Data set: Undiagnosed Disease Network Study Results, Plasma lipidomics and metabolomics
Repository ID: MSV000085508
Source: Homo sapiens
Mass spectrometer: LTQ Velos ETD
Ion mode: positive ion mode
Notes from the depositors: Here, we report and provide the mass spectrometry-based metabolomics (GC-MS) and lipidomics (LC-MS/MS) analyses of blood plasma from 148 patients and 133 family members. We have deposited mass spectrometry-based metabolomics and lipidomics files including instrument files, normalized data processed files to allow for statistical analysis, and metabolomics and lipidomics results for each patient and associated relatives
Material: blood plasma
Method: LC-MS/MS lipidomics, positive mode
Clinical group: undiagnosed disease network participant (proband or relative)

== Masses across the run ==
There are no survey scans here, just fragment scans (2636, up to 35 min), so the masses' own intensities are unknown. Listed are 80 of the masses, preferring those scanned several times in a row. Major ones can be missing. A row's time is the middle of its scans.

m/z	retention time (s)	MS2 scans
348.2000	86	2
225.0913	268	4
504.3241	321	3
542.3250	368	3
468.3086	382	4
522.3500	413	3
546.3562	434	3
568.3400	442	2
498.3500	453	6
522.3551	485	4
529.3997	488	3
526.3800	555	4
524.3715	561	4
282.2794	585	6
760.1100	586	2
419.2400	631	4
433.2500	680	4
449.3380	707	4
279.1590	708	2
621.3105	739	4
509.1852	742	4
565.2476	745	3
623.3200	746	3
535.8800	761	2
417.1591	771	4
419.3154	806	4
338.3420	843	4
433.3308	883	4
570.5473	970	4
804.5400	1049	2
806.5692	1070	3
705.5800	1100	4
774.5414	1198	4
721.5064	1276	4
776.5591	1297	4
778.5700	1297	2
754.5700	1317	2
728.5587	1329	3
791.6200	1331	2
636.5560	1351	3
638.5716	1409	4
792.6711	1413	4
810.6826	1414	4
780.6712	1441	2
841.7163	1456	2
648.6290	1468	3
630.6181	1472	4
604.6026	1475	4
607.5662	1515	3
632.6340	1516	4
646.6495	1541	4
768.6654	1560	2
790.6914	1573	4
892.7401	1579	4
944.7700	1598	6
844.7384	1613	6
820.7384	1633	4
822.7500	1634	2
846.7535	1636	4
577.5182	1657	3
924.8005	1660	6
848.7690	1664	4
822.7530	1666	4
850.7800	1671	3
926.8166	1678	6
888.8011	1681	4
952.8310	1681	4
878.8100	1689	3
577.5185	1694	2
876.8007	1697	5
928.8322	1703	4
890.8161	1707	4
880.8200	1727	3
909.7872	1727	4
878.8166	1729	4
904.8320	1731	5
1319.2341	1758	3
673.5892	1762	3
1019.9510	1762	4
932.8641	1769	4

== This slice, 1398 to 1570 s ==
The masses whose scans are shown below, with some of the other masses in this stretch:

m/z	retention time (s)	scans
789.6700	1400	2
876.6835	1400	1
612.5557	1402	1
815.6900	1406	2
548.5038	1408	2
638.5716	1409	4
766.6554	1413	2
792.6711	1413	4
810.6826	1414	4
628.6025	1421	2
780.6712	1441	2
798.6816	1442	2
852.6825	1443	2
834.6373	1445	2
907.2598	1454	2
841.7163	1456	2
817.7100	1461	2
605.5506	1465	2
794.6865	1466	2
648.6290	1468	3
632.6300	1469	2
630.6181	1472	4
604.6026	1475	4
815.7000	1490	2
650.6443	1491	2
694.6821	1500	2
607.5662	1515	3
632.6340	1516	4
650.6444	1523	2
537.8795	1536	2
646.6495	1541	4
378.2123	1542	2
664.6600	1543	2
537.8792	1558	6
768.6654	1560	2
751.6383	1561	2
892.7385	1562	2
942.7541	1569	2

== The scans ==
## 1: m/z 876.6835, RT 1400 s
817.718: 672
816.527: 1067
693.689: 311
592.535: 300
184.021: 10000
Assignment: Best ion formula, uncertain: C52H95NO7P+. A better scan would help confirm this. Much of the strong signal is not assigned to this ion.

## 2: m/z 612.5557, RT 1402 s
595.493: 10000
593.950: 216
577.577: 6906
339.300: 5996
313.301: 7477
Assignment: Best ion formula, uncertain: C37H74NO5+. Much of the strong signal is not assigned to this ion.

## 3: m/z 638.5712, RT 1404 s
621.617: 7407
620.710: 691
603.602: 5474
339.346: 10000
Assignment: Best ion formula, uncertain: C39H76NO5+. A better scan would help confirm this. Much of the strong signal is not assigned to this ion.

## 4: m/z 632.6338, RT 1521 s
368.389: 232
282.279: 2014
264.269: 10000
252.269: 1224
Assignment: [M+H-H2O]+ of Cer 18:1;O2/24:0, C42H83NO3 (rule-based lipid annotation). Double-bond positions are not determined.
Peak formulas, by exact mass:
  282.279 = C18H36NO+
  264.269 = C18H34N+
  252.269 = C17H34N+

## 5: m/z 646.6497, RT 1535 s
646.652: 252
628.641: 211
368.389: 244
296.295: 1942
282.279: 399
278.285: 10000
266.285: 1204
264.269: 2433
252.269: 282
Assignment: Ion formula C43H84NO2+; adduct and structure open. Confidence 0.99.
Peak formulas, by exact mass:
  646.652 = C43H84NO2+ (precursor)
  296.295 = C19H38NO+
  278.285 = C19H36N+
  266.285 = C18H36N+
  264.269 = C18H34N+

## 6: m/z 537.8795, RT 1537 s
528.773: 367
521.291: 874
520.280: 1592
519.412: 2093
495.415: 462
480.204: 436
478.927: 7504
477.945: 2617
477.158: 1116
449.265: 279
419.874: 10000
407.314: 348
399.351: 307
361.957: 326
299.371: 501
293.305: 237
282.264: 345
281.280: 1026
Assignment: Reads as inorganic or metal-containing ion. A better scan would help confirm this. Confidence 0.78.

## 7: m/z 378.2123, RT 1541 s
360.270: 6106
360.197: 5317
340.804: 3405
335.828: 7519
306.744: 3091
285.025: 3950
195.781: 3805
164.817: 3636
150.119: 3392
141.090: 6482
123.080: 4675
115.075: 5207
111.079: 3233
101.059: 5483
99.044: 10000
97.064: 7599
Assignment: Best ion formula, uncertain: C17H32NO8+. A better scan would help confirm this.

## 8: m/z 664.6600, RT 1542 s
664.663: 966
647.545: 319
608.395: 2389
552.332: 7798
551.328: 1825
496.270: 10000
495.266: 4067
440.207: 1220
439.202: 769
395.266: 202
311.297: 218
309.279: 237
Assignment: Best ion formula, uncertain: C43H86NO3+. Much of the strong signal is not assigned to this ion.

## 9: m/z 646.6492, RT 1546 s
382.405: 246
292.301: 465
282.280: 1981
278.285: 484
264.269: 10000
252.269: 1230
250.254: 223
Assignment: ceramide; Cer 18:1;O2/25:0; C43H85NO3; [M+H-H2O]+.
Peak formulas, by exact mass:
  292.301 = C20H38N+
  282.280 = C18H36NO+
  278.285 = C19H36N+
  264.269 = C18H34N+
  252.269 = C17H34N+

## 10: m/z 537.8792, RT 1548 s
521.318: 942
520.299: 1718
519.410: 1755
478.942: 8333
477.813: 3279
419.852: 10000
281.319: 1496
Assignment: Reads as inorganic or metal-containing ion. Confidence 0.80.

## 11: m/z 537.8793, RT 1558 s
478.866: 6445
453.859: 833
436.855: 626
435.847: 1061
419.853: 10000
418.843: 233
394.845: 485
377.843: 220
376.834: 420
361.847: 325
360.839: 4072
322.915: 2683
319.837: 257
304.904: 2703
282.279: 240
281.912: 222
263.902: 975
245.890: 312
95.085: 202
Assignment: Reads as inorganic or metal-containing ion. Confidence 0.80.

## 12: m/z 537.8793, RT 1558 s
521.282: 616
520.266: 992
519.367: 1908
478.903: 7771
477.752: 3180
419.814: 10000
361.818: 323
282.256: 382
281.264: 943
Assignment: Reads as inorganic or metal-containing ion. Confidence 0.65.

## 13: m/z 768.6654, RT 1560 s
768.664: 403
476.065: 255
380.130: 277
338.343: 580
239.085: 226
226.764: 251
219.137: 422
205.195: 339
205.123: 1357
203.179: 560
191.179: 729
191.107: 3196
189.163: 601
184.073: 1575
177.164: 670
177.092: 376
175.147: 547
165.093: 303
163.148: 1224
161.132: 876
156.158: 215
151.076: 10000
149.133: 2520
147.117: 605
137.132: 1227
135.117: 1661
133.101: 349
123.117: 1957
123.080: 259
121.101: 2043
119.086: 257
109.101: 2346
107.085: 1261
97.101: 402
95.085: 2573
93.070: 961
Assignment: C53H86NO2+; most likely C53H82O2 as [M+NH4]+. No structure assigned. Confidence 0.73.
Ranked candidates for C53H82O2 [M+NH4]+:
  25% plastochromanol 8, CC(C)=CCCC(C)=CCCC(C)=CCCC(C)=CCCC(C)=CCCC(C)=CCCC(C)=CCCC(C)=CCCC1(C)CCc2cc(O)c(C)c(C)c2O1
  22% plastoquinol-9, CC(C)=CCCC(C)=CCCC(C)=CCCC(C)=CCCC(C)=CCCC(C)=CCCC(C)=CCCC(C)=CCCC(C)=CCc1cc(O)c(C)c(C)c1O
  53% something else
Peak formulas, by exact mass:
  768.664 = C53H86NO2+ (precursor)
  338.343 = C22H44NO+
  219.137 = C14H19O2+
  205.123 = C13H17O2+
  203.179 = C15H23+
  191.179 = C14H23+
  191.107 = C12H15O2+
  189.163 = C14H21+
  177.164 = C13H21+
  163.148 = C12H19+
  161.132 = C12H17+
  151.076 = C9H11O2+
  149.133 = C11H17+
  147.117 = C11H15+
  137.132 = C10H17+
  135.117 = C10H15+
  123.117 = C9H15+
  121.101 = C9H13+
  109.101 = C8H13+
  107.085 = C8H11+
  97.101 = C7H13+
  95.085 = C7H11+
  93.070 = C7H9+

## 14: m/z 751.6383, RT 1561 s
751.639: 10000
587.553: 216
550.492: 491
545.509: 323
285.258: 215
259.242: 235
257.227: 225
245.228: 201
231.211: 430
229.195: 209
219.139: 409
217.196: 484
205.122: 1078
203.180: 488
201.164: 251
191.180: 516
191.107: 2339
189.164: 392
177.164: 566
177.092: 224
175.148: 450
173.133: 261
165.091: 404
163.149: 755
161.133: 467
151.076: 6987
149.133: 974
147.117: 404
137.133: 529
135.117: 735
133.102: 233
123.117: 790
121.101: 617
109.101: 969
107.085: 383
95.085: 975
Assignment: Best ion formula, uncertain: C53H83O2+. Confidence 0.76.
Ranked candidates for C53H82O2 [M+H]+:
  16% plastochromanol 8, CC(C)=CCCC(C)=CCCC(C)=CCCC(C)=CCCC(C)=CCCC(C)=CCCC(C)=CCCC(C)=CCCC1(C)CCc2cc(O)c(C)c(C)c2O1
  15% plastoquinol-9, CC(C)=CCCC(C)=CCCC(C)=CCCC(C)=CCCC(C)=CCCC(C)=CCCC(C)=CCCC(C)=CCCC(C)=CCc1cc(O)c(C)c(C)c1O
  69% something else
Peak formulas, by exact mass:
  751.639 = C53H83O2+ (precursor)
  545.509 = C40H65+
  231.211 = C17H27+
  219.139 = C14H19O2+
  217.196 = C16H25+
  205.122 = C13H17O2+
  203.180 = C15H23+
  191.180 = C14H23+
  191.107 = C12H15O2+
  189.164 = C14H21+
  177.164 = C13H21+
  175.148 = C13H19+
  165.091 = C10H13O2+
  163.149 = C12H19+
  161.133 = C12H17+
  151.076 = C9H11O2+
  149.133 = C11H17+
  147.117 = C11H15+
  137.133 = C10H17+
  135.117 = C10H15+
  123.117 = C9H15+
  121.101 = C9H13+
  109.101 = C8H13+
  107.085 = C8H11+
  95.085 = C7H11+

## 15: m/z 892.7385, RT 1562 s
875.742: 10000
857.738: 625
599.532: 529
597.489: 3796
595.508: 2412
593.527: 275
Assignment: Best ion formula, uncertain: C57H98NO6+.

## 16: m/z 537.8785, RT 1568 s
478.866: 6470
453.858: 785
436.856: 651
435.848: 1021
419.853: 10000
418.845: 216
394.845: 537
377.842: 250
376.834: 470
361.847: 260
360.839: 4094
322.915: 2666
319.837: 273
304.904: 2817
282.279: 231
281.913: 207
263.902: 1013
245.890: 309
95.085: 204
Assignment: Reads as inorganic or metal-containing ion. Confidence 0.80.

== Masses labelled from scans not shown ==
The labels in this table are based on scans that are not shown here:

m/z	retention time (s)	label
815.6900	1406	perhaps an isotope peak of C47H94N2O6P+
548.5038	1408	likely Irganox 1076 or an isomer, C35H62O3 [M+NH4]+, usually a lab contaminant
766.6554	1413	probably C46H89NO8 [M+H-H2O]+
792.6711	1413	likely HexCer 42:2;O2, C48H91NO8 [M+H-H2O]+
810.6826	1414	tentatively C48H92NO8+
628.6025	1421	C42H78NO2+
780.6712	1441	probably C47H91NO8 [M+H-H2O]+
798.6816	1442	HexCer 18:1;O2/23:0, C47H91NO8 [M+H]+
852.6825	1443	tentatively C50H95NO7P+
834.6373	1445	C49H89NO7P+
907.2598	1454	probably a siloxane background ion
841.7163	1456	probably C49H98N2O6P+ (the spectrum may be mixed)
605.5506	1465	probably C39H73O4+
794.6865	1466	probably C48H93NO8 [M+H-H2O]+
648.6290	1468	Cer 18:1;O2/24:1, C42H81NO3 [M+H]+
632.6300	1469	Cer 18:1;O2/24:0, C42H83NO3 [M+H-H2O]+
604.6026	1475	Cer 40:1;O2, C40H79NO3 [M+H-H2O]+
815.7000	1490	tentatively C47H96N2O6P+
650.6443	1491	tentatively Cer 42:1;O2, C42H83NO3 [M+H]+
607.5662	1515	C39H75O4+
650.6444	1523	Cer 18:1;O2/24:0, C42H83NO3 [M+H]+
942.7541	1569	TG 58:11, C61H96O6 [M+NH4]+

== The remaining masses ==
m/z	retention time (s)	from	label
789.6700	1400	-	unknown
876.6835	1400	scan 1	tentatively C52H95NO7P+ (the spectrum may be mixed)
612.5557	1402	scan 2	tentatively C37H74NO5+ (the spectrum may be mixed)
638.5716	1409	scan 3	tentatively C39H76NO5+ (the spectrum may be mixed)
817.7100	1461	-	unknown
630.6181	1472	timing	probably [M+H-H2O]+ of the molecule that gives 648.6290 (Cer 18:1;O2/24:1)
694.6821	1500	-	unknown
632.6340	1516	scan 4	Cer 18:1;O2/24:0, C42H83NO3 [M+H-H2O]+
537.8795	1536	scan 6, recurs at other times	probably an inorganic or metal-containing ion (perhaps background, or a peak's tail)
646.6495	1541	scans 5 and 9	Cer 18:1;O2/25:0, C43H85NO3 [M+H-H2O]+
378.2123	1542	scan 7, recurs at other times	tentatively C17H32NO8+ (perhaps background, or a peak's tail)
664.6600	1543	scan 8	tentatively C43H86NO3+ (the spectrum may be mixed)
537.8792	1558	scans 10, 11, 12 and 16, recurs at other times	probably an inorganic or metal-containing ion (perhaps background, or a peak's tail)
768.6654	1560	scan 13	probably C53H82O2 [M+NH4]+
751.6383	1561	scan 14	tentatively C53H83O2+
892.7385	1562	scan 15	tentatively C57H98NO6+

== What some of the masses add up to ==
- At 1468 s, 2 masses probably come from one molecule, Cer 18:1;O2/24:1 (C42H81NO3): 648.6290 [M+H]+ and 630.6181 [M+H-H2O]+.